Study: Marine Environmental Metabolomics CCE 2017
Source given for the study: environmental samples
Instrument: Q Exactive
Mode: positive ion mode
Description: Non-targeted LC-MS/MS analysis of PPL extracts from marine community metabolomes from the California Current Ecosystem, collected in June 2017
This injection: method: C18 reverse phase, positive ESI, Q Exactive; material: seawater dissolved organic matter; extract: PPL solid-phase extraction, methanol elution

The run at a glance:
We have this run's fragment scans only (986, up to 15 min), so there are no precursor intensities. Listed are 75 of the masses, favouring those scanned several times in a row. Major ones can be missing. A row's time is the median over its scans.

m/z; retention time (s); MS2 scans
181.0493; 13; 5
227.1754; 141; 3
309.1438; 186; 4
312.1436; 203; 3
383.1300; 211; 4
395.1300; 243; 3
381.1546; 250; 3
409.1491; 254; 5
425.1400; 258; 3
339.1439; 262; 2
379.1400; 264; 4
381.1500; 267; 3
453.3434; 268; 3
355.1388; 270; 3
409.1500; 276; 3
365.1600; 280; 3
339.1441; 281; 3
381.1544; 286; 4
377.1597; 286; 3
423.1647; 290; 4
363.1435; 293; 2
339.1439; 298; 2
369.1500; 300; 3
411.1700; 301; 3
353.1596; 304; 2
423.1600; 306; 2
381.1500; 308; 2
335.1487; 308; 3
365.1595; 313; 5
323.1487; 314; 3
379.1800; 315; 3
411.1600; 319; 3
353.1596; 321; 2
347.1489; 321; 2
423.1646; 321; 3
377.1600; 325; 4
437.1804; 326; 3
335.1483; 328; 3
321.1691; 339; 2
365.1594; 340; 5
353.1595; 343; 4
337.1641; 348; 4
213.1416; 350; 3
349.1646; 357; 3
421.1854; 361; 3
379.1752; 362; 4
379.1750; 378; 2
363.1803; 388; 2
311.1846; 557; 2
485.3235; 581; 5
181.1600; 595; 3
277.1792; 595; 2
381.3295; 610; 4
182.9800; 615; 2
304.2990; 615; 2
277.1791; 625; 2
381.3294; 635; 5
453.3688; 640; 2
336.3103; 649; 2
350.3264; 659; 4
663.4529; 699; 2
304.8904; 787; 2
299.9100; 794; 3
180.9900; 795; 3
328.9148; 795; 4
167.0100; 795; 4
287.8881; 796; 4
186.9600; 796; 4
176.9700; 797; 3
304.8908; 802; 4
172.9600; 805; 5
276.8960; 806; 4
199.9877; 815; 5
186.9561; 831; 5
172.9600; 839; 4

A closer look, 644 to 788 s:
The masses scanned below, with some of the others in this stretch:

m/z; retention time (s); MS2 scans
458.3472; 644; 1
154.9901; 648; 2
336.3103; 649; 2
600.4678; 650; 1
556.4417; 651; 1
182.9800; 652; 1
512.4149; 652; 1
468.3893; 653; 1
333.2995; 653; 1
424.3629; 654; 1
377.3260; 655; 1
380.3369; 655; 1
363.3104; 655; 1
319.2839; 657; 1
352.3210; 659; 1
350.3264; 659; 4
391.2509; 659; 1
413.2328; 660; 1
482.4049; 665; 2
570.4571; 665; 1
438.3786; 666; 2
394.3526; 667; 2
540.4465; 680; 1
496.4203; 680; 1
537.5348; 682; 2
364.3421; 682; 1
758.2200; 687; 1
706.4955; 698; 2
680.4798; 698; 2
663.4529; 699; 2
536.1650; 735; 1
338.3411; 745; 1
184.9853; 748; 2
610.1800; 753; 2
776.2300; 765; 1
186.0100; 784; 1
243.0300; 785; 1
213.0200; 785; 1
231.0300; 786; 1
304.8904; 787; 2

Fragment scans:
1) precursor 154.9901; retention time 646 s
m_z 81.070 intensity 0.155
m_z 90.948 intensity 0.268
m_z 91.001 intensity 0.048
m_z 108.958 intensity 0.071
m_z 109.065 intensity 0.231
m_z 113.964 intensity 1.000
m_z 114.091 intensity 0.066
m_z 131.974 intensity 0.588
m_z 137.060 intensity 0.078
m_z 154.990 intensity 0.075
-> Probably not a sample metabolite as such: iron adduct ion, FeC4H7N2O+. (p = 0.91)

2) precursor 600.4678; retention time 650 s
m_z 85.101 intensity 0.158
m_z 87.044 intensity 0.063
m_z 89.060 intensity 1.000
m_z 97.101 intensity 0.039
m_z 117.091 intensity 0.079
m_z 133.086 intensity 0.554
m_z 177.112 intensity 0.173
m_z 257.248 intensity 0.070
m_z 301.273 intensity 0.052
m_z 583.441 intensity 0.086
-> Tentatively CCCCCCCCCCOCC(C)OCC(C)OCCOCCOCCOCCOCCOCCOCCO or a related isomer (C30H62O10, [M+NH4]+). (p = 0.50). Class: Organooxygen compounds.
Assigned peaks: 85.101 C6H13+; 87.044 C4H7O2+; 89.060 C4H9O2+; 117.091 C6H13O2+; 133.086 C6H13O3+; 177.112 C8H17O4+; 257.248 C16H33O2+; 301.273 C18H37O3+; 583.441 C30H63O10+

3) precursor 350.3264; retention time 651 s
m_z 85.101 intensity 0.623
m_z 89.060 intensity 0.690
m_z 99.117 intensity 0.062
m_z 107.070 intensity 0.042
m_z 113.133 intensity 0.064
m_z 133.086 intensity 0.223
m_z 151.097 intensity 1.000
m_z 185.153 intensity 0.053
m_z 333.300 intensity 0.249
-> Tentatively 2-[2-(2-tridecoxyethoxy)ethoxy]ethanol, CCCCCCCCCCCCCOCCOCCOCCO or a related isomer (C19H40O4, [M+NH4]+). (p = 0.57). Class: Organooxygen compounds.
Assigned peaks: 85.101 C6H13+; 99.117 C7H15+; 107.070 C4H11O3+; 113.133 C8H17+; 151.097 C6H15O4+; 185.153 C11H21O2+; 333.300 C19H41O4+

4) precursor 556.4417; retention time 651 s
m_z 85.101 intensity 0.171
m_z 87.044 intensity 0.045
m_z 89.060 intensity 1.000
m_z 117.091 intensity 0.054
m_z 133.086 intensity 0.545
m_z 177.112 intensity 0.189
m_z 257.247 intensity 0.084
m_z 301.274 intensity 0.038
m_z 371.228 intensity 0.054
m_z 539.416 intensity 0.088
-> Tentatively Octaethylene glycol monododecyl ether, CCCCCCCCCCCCOCCOCCOCCOCCOCCOCCOCCOCCO or a related isomer (C28H58O9, [M+NH4]+). (p = 0.58). Class: Organooxygen compounds.
Assigned peaks: 85.101 C6H13+; 87.044 C4H7O2+; 89.060 C4H9O2+; 117.091 C6H13O2+; 133.086 C6H13O3+; 177.112 C8H17O4+; 257.247 C16H33O2+; 371.228 C16H35O9+; 539.416 C28H59O9+

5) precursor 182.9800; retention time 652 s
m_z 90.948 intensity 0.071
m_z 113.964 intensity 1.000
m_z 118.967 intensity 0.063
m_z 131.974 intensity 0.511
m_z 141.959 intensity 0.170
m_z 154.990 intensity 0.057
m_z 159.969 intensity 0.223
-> Reads as inorganic or metal-containing ion. (p = 0.80)

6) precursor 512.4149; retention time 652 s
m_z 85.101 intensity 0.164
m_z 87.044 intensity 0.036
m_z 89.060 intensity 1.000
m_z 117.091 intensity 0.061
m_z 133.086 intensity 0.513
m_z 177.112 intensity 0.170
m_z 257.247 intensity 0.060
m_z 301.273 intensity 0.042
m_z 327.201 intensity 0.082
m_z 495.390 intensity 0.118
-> [M+NH4]+ of C26H54O8; probably Dodecylheptaglycol, CCCCCCCCCCCCOCCOCCOCCOCCOCCOCCOCCO or a near isomer. (p = 0.70). Class: Organooxygen compounds.
Assigned peaks: 85.101 C6H13+; 89.060 C4H9O2+; 117.091 C6H13O2+; 133.086 C6H13O3+; 177.112 C8H17O4+; 257.247 C16H33O2+; 327.201 C14H31O8+; 495.390 C26H55O8+

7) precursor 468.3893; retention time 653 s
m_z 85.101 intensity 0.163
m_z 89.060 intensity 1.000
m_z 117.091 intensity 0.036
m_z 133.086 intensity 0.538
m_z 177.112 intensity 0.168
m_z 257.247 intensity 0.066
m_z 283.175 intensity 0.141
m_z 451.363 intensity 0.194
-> Ion C24H54NO7+, likely [M+NH4]+ of C24H50O7; structure open. (p = 0.82). Class: Organooxygen compounds.
Assigned peaks: 85.101 C6H13+; 257.247 C16H33O2+; 283.175 C12H27O7+; 451.363 C24H51O7+
Structure candidates for C24H50O7 [M+NH4]+, most likely first: 38% Hexaethylene glycol monododecyl ether, CCCCCCCCCCCCOCCOCCOCCOCCOCCOCCO; 5% CCCCCCCCCCC(C)OCCOCCOCCOCCOCCOCCO (in silico); 57% not listed

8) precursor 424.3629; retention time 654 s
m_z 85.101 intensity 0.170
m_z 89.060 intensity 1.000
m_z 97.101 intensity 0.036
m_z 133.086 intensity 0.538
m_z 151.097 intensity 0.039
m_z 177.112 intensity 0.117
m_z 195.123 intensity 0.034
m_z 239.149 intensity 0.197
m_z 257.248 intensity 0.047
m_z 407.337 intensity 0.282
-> [M+NH4]+ of C22H46O6; probably Laureth-5, CCCCCCCCCCCCOCCOCCOCCOCCOCCO or a near isomer. (p = 0.82). Class: Organooxygen compounds.
Assigned peaks: 85.101 C6H13+; 239.149 C10H23O6+; 407.337 C22H47O6+

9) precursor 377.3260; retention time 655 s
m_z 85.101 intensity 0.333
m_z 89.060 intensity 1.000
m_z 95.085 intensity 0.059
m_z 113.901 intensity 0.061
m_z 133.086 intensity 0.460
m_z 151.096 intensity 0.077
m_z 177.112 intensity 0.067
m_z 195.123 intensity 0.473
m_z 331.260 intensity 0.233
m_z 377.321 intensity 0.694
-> Candidate ion formulas, none certain: C21H45O5+ 0.87. Top candidate: [M+H]+ of C21H44O5. Under C21H45O5+: fragments: 195.123 C8H19O5+, 151.096 C6H15O4+, 95.085 C7H11+, 85.101 C6H13+.

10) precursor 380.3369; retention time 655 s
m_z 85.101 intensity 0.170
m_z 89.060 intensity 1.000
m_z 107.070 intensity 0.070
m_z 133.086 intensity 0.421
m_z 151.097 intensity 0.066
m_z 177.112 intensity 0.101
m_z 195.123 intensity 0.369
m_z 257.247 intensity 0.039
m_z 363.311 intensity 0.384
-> [M+NH4]+ of C20H42O5; probably 3,6,9,12-Tetraoxatetracosan-1-ol, CCCCCCCCCCCCOCCOCCOCCOCCO or a near isomer. (p = 0.83). Class: Organooxygen compounds.
Assigned peaks: 85.101 C6H13+; 107.070 C4H11O3+; 151.097 C6H15O4+; 195.123 C8H19O5+; 363.311 C20H43O5+

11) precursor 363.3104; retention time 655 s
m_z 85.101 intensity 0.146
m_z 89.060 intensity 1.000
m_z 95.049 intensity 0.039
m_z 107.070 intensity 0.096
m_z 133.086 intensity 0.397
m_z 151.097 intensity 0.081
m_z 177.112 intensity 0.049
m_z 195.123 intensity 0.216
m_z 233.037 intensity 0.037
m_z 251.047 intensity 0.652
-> Comes out with scan 10, and together they fit one molecule, C20H42O5, as [M+NH4]+ there and [M+H]+ here. Tentatively 3,6,9,12-Tetraoxatetracosan-1-ol, CCCCCCCCCCCCOCCOCCOCCOCCO or a related isomer (C20H42O5, [M+H]+). (p = 0.69). Class: Organooxygen compounds.
Assigned peaks: 85.101 C6H13+; 107.070 C4H11O3+; 151.097 C6H15O4+; 195.123 C8H19O5+

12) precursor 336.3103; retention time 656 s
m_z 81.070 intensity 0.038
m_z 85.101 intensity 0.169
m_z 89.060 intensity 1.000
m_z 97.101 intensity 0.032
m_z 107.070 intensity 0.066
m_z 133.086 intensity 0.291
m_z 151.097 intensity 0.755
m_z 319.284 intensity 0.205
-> [M+NH4]+ of C18H38O4; probably Triethylene Glycol Monododecyl Ether, CCCCCCCCCCCCOCCOCCOCCO or a near isomer. (p = 0.72). Class: Organooxygen compounds.
Assigned peaks: 85.101 C6H13+; 107.070 C4H11O3+; 151.097 C6H15O4+; 319.284 C18H39O4+

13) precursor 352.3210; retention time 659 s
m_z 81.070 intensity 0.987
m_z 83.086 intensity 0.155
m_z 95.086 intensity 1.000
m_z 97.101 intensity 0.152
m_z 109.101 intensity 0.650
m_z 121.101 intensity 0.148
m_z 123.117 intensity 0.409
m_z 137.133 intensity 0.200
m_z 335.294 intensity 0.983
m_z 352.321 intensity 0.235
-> Tentatively the lipid FA 22:3 (C22H38O2, [M+NH4]+). (p = 0.55).
Assigned peaks: 81.070 C6H9+; 83.086 C6H11+; 95.086 C7H11+; 97.101 C7H13+; 109.101 C8H13+; 121.101 C9H13+; 123.117 C9H15+; 137.133 C10H17+; 335.294 C22H39O2+; 352.321 C22H42NO2+ precursor

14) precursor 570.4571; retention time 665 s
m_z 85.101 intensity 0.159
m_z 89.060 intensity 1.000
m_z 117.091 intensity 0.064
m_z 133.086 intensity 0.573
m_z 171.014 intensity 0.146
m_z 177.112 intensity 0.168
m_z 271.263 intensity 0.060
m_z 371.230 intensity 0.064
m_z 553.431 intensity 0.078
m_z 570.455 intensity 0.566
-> Level 3: related to the [M+NH4]+ ion of Polidocanol, CCCCCCCCCCCCOCCOCCOCCOCCOCCOCCOCCOCCOCCO, with -CH2O (-30.0106 Da). 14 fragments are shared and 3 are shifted. Formula C29H60O9, [M+NH4]+. The formula is firmer than the structure.
Assigned peaks: 85.101 C6H13+; 89.060 C4H9O2+; 117.091 C6H13O2+; 133.086 C6H13O3+; 177.112 C8H17O4+; 271.263 C17H35O2+; 371.230 C16H35O9+; 553.431 C29H61O9+; 570.455 C29H64NO9+ precursor

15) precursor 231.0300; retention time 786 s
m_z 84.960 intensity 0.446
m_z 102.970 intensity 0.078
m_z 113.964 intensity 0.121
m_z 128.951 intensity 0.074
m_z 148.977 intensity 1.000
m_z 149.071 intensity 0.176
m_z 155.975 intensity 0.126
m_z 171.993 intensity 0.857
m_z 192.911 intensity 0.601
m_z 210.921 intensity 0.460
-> Reads as inorganic or metal-containing ion. (p = 0.65)

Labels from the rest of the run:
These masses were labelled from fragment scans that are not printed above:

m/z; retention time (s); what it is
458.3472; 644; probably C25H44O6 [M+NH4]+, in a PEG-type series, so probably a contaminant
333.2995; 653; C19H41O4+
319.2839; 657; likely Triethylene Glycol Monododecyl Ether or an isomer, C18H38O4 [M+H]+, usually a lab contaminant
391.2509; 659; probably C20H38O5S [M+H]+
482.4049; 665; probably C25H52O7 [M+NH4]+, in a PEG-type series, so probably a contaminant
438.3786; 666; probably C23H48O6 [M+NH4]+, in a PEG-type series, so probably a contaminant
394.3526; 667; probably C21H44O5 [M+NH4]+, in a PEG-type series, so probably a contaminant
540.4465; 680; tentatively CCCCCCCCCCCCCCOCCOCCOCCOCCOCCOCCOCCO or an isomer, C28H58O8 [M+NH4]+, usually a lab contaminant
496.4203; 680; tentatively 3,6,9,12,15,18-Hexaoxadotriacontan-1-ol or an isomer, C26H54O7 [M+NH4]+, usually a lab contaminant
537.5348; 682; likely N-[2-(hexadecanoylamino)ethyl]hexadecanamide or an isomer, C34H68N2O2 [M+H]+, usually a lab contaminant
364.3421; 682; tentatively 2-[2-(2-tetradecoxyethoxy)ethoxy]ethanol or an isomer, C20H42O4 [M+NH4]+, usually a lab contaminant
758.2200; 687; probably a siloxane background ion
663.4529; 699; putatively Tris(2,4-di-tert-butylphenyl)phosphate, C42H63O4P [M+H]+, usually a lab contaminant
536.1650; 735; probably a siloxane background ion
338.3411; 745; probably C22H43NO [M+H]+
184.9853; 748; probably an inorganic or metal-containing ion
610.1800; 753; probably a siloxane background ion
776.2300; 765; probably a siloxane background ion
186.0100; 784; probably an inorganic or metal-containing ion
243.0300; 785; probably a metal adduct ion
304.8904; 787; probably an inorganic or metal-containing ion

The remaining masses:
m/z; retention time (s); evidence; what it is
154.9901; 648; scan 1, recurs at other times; probably an iron adduct ion (perhaps background, or a peak's tail)
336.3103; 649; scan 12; likely Triethylene Glycol Monododecyl Ether or an isomer, C18H38O4 [M+NH4]+, usually a lab contaminant
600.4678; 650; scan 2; tentatively CCCCCCCCCCOCC(C)OCC(C)OCCOCCOCCOCCOCCOCCOCCO or an isomer, C30H62O10 [M+NH4]+, usually a lab contaminant
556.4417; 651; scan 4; tentatively Octaethylene glycol monododecyl ether or an isomer, C28H58O9 [M+NH4]+, usually a lab contaminant
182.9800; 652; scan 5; probably an inorganic or metal-containing ion
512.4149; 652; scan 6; likely Dodecylheptaglycol or an isomer, C26H54O8 [M+NH4]+, usually a lab contaminant
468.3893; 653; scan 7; probably C24H50O7 [M+NH4]+, in a PEG-type series, so probably a contaminant
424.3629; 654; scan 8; likely Laureth-5 or an isomer, C22H46O6 [M+NH4]+, usually a lab contaminant
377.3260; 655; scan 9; unknown
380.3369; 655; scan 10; likely 3,6,9,12-Tetraoxatetracosan-1-ol or an isomer, C20H42O5 [M+NH4]+, usually a lab contaminant
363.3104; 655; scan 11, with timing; probably [M+H]+ of the molecule that gives 380.3369 (likely 3,6,9,12-Tetraoxatetracosan-1-ol or an isomer), usually a lab contaminant
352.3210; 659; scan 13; tentatively FA 22:3, C22H38O2 [M+NH4]+
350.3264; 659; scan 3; tentatively 2-[2-(2-tridecoxyethoxy)ethoxy]ethanol or an isomer, C19H40O4 [M+NH4]+, usually a lab contaminant
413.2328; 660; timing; probably [M+Na]+ of the molecule that gives 391.2509 (C20H38O5S)
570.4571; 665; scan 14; probably C29H60O9 [M+NH4]+, in a PEG-type series, so probably a contaminant
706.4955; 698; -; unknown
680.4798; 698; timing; probably [M+NH4]+ of the molecule that gives 663.4529 (putatively Tris(2,4-di-tert-butylphenyl)phosphate), usually a lab contaminant
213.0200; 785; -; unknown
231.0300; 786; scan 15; probably an inorganic or metal-containing ion

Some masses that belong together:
- At 655 s, 2 masses probably come from one molecule, likely 3,6,9,12-Tetraoxatetracosan-1-ol or an isomer (C20H42O5), usually a lab contaminant: 380.3369 [M+NH4]+ and 363.3104 [M+H]+.
- At 659 s, 2 masses probably come from one molecule, C20H38O5S: 391.2509 [M+H]+ and 413.2328 [M+Na]+.
- At 699 s, 2 masses probably come from one molecule, putatively Tris(2,4-di-tert-butylphenyl)phosphate (C42H63O4P), usually a lab contaminant: 663.4529 [M+H]+ and 680.4798 [M+NH4]+.